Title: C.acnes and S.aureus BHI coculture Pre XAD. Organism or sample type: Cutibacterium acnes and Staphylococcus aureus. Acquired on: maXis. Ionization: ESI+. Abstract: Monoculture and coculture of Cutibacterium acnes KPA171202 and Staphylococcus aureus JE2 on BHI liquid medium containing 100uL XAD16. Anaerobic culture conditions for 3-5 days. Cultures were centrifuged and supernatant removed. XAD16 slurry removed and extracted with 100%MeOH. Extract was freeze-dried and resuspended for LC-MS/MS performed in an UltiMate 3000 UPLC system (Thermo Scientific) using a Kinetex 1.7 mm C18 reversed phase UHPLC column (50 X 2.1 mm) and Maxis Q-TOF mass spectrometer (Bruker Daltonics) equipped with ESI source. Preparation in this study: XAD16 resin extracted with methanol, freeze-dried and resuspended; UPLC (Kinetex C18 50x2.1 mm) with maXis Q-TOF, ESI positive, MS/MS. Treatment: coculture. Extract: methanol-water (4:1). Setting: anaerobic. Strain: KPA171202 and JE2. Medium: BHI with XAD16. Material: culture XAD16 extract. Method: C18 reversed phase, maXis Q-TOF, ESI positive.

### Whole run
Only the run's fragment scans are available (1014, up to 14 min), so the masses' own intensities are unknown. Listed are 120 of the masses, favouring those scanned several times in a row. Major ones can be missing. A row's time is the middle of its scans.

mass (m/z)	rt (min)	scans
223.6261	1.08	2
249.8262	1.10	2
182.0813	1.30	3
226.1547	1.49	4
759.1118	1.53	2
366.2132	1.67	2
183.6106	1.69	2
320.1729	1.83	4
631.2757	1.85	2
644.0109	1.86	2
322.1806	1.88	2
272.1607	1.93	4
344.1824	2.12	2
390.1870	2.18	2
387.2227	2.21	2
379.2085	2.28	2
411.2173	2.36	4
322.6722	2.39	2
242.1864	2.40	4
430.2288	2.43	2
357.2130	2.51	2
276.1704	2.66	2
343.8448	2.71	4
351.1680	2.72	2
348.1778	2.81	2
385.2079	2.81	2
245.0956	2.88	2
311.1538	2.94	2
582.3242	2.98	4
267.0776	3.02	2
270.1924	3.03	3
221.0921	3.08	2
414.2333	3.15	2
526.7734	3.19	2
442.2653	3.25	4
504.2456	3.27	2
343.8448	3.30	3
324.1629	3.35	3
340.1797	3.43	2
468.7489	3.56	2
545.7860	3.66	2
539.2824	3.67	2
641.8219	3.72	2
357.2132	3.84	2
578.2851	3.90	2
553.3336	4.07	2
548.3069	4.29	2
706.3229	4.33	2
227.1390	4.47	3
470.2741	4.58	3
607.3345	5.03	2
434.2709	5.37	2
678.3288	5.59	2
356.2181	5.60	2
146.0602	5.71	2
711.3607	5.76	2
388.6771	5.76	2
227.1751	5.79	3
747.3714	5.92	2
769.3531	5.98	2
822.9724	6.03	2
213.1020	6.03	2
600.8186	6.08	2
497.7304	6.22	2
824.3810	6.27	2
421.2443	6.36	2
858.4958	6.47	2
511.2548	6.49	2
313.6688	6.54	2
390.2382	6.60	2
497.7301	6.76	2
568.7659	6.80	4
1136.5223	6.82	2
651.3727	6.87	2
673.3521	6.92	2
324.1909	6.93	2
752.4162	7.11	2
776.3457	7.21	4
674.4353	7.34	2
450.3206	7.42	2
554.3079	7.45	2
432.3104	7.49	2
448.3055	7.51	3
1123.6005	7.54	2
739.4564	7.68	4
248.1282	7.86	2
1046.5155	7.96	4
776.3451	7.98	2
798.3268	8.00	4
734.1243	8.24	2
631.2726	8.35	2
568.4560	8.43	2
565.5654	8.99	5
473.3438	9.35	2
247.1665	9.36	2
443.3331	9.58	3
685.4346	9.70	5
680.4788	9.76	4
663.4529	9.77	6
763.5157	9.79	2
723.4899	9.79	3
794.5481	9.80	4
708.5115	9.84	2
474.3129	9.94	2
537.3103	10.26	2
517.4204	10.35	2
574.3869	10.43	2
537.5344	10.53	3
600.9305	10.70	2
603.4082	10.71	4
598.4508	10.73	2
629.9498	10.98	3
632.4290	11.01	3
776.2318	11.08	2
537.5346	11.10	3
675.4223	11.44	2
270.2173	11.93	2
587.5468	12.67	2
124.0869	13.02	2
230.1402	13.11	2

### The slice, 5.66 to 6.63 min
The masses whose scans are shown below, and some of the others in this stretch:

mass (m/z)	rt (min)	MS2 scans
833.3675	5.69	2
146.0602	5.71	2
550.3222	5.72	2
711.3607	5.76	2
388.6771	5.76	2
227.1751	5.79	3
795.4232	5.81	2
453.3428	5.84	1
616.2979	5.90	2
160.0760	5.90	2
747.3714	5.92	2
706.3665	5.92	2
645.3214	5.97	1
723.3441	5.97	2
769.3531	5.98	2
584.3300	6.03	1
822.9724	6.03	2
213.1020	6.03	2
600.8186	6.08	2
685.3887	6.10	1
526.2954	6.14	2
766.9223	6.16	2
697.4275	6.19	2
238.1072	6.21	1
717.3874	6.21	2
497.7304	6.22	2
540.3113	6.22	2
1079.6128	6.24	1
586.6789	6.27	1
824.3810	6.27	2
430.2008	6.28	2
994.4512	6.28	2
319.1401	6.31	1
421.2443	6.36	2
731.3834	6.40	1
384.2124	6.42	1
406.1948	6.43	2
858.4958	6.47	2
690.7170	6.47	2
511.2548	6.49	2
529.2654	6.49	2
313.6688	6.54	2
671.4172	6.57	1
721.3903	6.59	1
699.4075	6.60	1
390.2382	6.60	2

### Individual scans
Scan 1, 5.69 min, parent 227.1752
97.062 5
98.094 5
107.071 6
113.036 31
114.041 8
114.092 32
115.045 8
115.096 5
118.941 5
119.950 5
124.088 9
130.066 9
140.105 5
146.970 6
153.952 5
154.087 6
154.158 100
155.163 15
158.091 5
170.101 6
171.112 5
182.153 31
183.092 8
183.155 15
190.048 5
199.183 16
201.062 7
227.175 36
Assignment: Tentative composition C12H23N2O2+. The call may need more than this one scan.

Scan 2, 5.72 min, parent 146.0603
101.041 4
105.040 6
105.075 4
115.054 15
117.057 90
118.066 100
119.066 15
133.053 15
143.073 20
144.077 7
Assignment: Tentative composition C9H8NO+. Confidence 0.84.
Peak assignments: 133.053: C8H7NO+• | 118.066: C8H8N+ (CO lost) | 117.057: C8H7N+•

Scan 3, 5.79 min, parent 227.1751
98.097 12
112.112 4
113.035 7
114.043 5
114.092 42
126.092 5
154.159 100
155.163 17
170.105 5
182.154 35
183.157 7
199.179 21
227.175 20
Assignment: Ion C12H23N2O2+, likely [M+H]+ of C12H22N2O2; structure open. Confidence 0.98.
Ranked candidates for C12H22N2O2 [M+H]+: Cyclo(L-leucyl-leucyl), CC(C)CC1NC(=O)C(CC(C)C)NC1=O (0.49) | Cyclo-(Leu-Ile), CCC(C)C1N=C(O)C(CC(C)C)N=C1O (0.06) | cyclo(L-isoleucyl-isoleucyl), CCC(C)C1NC(=O)C(C(C)CC)NC1=O (0.05) | not listed (0.40)
Peak assignments: 227.175: C12H23N2O2+ precursor | 182.154: C11H20NO+ (CH3NO lost) | 154.159: C10H20N+ (C2H3NO2 lost) | 126.092: C7H12NO+ | 114.092: C6H12NO+ | 113.035: C4H5N2O2+ | 112.112: C7H14N+ | 98.097: C6H12N+

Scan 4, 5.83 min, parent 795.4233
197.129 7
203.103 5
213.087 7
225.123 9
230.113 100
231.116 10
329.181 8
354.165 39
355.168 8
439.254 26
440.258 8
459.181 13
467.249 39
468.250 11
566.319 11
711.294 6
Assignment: Ion C36H59N8O12+, likely [M+H]+ of C36H58N8O12; structure open. Confidence 0.79.
Ranked candidates for C36H58N8O12 [M+H]+: CCC(C)C(NC(=O)C(CCC(=O)O)NC(=O)C(CC(C)C)NC(=O)C1CCC(=O)N1)C(=O)NC(C(=O)N1CCCC1C(=O)NC(CC(N)=O)C(=O)O)C(C)C (in silico) (0.08) | CCC(C)C(NC(=O)C1CCC(=O)N1)C(=O)NC(CCC(=O)O)C(=O)NC(C(=O)NC(C(=O)N1CCCC1C(=O)NC(CC(N)=O)C(=O)O)C(C)C)C(C)CC (in silico) (0.03) | not listed (0.89)
Peak assignments: 230.113: C9H16N3O4+ | 225.123: C11H17N2O3+ | 213.087: C9H13N2O4+ | 197.129: C10H17N2O2+

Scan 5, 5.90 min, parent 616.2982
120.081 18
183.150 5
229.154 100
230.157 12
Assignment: Ion C30H42N5O9+, likely [M+H]+ of C30H41N5O9; structure open. Confidence 0.81.
Ranked candidates for C30H41N5O9 [M+H]+: CCC(C)C(NC(=O)C1CCCN1C(=O)C(Cc1ccccc1)NC(=O)C(CCC(=O)O)NC(=O)C1CCC(=O)N1)C(=O)O (in silico) (0.07) | CC(C)CC(NC(=O)C1CCCN1C(=O)C(Cc1ccccc1)NC(=O)C(CCC(=O)O)NC(=O)C1CCC(=O)N1)C(=O)O (in silico) (0.04) | not listed (0.89)
Peak assignments: 229.154: C11H21N2O3+ | 183.150: C10H19N2O+ | 120.081: C8H10N+

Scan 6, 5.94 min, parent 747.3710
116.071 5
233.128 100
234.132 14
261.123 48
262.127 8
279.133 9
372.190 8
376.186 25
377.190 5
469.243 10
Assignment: Ion C39H51N6O9+, likely [M+H]+ of C39H50N6O9; structure open. Confidence 0.96.
Peak assignments: 376.186: C19H26N3O5+ | 261.123: C14H17N2O3+ | 233.128: C13H17N2O2+ | 116.071: C5H10NO2+

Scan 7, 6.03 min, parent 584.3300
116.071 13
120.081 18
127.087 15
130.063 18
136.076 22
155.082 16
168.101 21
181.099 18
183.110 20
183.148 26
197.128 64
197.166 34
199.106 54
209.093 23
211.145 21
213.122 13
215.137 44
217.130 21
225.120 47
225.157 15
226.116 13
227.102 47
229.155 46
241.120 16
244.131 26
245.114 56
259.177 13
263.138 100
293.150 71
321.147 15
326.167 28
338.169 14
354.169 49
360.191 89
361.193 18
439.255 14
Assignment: By mass alone: 136.076 C8H10NO+, 120.081 C8H10N+, 116.071 C5H10NO2+.

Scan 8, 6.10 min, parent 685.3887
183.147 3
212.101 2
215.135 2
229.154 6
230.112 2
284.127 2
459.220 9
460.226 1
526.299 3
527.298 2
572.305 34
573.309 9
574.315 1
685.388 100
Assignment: Ion C33H54N6NaO8+, likely [M+Na]+ of C33H54N6O8; structure open. Another ion of the same compound would help confirm this. Confidence 0.91.
Peak assignments: 685.388: C33H54N6NaO8+ precursor | 526.299: C26H41N5NaO5+ | 212.101: C7H15N3NaO3+ | 183.147: C8H20N2NaO+

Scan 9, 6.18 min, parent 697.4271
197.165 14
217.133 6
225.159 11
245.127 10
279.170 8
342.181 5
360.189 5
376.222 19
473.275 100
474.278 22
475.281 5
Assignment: Ion C37H57N6O7+, likely [M+H]+ of C37H56N6O7; structure open. Confidence 0.96. Likely class: Polypeptides.
Peak assignments: 473.275: C25H37N4O5+ | 342.181: C19H24N3O3+ | 279.170: C15H23N2O3+ | 225.159: C12H21N2O2+ | 197.165: C11H21N2O+

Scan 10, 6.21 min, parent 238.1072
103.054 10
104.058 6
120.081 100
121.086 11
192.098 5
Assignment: Tentatively N-lactoyl-phenylalanine, CC(O)C(=O)NC(Cc1ccccc1)C(=O)O (C12H15NO4, [M+H]+). The call may need more than this one scan. Confidence 0.53.
Ranked candidates for C12H15NO4 [M+H]+: N-lactoyl-phenylalanine, CC(O)C(=O)NC(Cc1ccccc1)C(=O)O (0.53) | not listed (0.47)
Peak assignments: 120.081: C8H10N+ | 103.054: C8H7+

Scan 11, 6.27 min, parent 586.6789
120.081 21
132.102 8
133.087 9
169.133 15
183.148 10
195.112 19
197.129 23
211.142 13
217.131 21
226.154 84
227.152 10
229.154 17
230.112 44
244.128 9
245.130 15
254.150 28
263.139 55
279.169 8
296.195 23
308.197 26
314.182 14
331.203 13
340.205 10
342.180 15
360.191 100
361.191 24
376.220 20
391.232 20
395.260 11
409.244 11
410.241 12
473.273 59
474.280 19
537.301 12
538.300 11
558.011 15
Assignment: By mass alone: 132.102 C6H14NO2+, 120.081 C8H10N+.

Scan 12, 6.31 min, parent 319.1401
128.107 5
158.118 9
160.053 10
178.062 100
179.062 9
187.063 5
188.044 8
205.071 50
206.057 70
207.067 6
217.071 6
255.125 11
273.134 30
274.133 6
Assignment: Ion C15H19N4O4+, likely [M+H]+ of C15H18N4O4; structure open. Confidence 0.95. Likely class: Carboxylic acids and derivatives.
Peak assignments: 273.134: C14H17N4O2+ (CH2O2 lost) | 255.125: C14H15N4O+ (CH2O2 + H2O lost) | 217.071: C10H9N4O2+ | 207.067: C12H7N4+ | 206.057: C9H8N3O3+ | 205.071: C9H9N4O2+ | 178.062: C8H8N3O2+ | 128.107: C7H14NO+

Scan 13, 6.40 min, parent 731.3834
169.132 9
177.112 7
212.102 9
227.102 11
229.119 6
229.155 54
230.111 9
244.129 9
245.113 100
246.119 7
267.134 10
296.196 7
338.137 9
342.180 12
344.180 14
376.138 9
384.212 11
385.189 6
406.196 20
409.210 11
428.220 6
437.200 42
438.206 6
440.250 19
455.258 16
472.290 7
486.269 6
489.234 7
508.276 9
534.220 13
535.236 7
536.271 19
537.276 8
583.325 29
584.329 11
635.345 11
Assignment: Ion C42H48FN8O3+; neutral C42H47FN8O3, RDBE 23; structure open.
Peak assignments: 635.345: C36H43N8O3+ (C6H5F lost) | 534.220: C33H29FN3O3+ | 486.269: C29H33FN5O+ | 472.290: C29H35FN5+ | 440.250: C29H31FN3+ | 406.196: C29H25FN+ | 344.180: C24H23FN+ | 342.180: C19H24N3O3+ | 267.134: C14H15N6+ | 245.113: C11H13N6O+ | 244.129: C11H14N7+ | 229.155: C11H21N2O3+ | 229.119: C11H13N6+ | 212.102: C9H14N3O3+

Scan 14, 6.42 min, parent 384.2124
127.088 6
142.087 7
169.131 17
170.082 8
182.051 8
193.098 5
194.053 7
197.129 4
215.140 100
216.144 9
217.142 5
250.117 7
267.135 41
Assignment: Ion C18H30N3O6+, likely [M+H]+ of C18H29N3O6; structure open. Confidence 0.92.
Peak assignments: 267.135: C13H19N2O4+ | 215.140: C10H19N2O3+ | 197.129: C10H17N2O2+ | 193.098: C10H13N2O2+ | 142.087: C7H12NO2+

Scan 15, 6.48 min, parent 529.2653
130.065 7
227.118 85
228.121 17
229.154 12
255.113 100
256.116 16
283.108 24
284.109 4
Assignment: Composition C27H37N4O7+; not identified further. Another ion of the same compound would help confirm this. Confidence 0.90.
Peak assignments: 283.108: C16H15N2O3+ | 255.113: C15H15N2O2+ | 229.154: C11H21N2O3+ | 227.118: C14H15N2O+ | 130.065: C9H8N+

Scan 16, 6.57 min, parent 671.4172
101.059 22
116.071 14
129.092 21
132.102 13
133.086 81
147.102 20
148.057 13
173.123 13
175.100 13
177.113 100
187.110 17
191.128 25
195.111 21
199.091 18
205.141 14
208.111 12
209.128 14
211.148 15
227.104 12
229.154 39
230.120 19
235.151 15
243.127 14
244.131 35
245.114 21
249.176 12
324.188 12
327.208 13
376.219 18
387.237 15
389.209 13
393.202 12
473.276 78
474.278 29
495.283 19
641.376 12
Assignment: By mass alone: 147.102 C7H15O3+, 116.071 C5H10NO2+.

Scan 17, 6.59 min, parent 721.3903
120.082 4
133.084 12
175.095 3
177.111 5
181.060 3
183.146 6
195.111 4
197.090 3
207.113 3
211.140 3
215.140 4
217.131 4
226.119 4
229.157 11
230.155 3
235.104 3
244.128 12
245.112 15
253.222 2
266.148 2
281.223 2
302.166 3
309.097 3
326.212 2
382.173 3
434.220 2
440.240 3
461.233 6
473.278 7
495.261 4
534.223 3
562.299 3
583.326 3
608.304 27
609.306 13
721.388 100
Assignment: Ion C36H54N6NaO8+, likely [M+Na]+ of C36H54N6O8; structure open. Confidence 0.91. Likely class: Polypeptides. Another ion of the same compound would help confirm this.
Peak assignments: 721.388: C36H54N6NaO8+ precursor | 608.304: C30H43N5NaO7+ | 534.223: C27H33N3NaO7+ | 326.212: C21H28NO2+ | 230.155: C15H20NO+ | 229.157: C14H22NaO+ | 211.140: C6H19N4O4+ | 197.090: C7H14N2NaO3+ | 195.111: C8H16N2NaO2+ | 183.146: C8H20N2NaO+ | 181.060: C8H9N2O3+ | 120.082: C8H10N+

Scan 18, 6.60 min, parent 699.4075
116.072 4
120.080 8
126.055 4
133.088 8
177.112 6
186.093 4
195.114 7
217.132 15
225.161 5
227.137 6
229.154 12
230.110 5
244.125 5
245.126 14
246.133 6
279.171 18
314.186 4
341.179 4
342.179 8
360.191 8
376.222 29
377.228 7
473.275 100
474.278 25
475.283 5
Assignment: Elutes with scan 17, and together they fit one molecule, C36H54N6O8, as [M+Na]+ there and [M+H]+ here. So this ion is probably C36H55N6O8+.
Peak assignments: 473.275: C25H37N4O5+ | 376.222: C20H30N3O4+ | 342.179: C14H24N5O5+ | 341.179: C10H25N6O7+ | 314.186: C18H24N3O2+ | 279.171: C15H23N2O3+ | 245.126: C9H17N4O4+ | 244.125: C5H18N5O6+ | 229.154: C11H21N2O3+ | 195.114: C10H15N2O2+ | 126.055: C6H8NO2+ | 120.080: C8H10N+

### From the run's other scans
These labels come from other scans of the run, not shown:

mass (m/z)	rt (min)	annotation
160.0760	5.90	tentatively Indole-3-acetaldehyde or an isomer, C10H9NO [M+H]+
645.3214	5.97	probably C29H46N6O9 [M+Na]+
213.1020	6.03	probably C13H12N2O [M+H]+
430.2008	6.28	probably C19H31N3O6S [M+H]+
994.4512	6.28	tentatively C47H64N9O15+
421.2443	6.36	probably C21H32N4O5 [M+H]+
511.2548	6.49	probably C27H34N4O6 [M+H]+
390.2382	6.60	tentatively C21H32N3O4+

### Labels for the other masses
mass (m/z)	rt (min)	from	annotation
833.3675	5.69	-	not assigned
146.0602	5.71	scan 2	tentatively C9H8NO+
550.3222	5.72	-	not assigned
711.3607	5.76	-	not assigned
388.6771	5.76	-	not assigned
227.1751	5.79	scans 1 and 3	probably C12H22N2O2 [M+H]+
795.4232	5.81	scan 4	probably C36H58N8O12 [M+H]+
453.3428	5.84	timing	probably [2M+H]+ of the molecule that gives 227.1751 (C12H22N2O2)
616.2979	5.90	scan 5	probably C30H41N5O9 [M+H]+
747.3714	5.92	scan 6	probably C39H50N6O9 [M+H]+
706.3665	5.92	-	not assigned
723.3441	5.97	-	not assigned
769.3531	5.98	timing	probably [M+Na]+ of the molecule that gives 747.3714 (C39H50N6O9)
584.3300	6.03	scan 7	not assigned
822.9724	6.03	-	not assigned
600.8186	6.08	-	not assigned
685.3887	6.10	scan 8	probably C33H54N6O8 [M+Na]+
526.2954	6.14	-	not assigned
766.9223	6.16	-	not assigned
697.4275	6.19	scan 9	probably C37H56N6O7 [M+H]+
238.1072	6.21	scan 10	tentatively N-lactoyl-phenylalanine, C12H15NO4 [M+H]+
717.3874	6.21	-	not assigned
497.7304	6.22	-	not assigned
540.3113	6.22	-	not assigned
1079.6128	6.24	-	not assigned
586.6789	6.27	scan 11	not assigned
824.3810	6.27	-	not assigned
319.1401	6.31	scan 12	probably C15H18N4O4 [M+H]+
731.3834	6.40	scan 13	C42H48FN8O3+
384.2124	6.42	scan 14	probably C18H29N3O6 [M+H]+
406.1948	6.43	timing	probably [M+Na]+ of the molecule that gives 384.2124 (C18H29N3O6)
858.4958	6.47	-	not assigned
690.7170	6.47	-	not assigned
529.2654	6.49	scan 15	probably C27H37N4O7+
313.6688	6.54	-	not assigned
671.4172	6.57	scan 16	not assigned
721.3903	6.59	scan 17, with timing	probably [M+Na]+ of the molecule that gives 699.4075 (C36H54N6O8)
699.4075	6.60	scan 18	probably C36H54N6O8 [M+H]+

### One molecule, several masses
- At 5.79 min, 2 masses probably come from one molecule, C12H22N2O2: 227.1751 [M+H]+ and 453.3428 [2M+H]+.
- At 5.92 min, 2 masses probably come from one molecule, C39H50N6O9: 747.3714 [M+H]+ and 769.3531 [M+Na]+.
- At 6.42 min, 2 masses probably come from one molecule, C18H29N3O6: 384.2124 [M+H]+ and 406.1948 [M+Na]+.
- At 6.60 min, 2 masses probably come from one molecule, C36H54N6O8: 699.4075 [M+H]+ and 721.3903 [M+Na]+.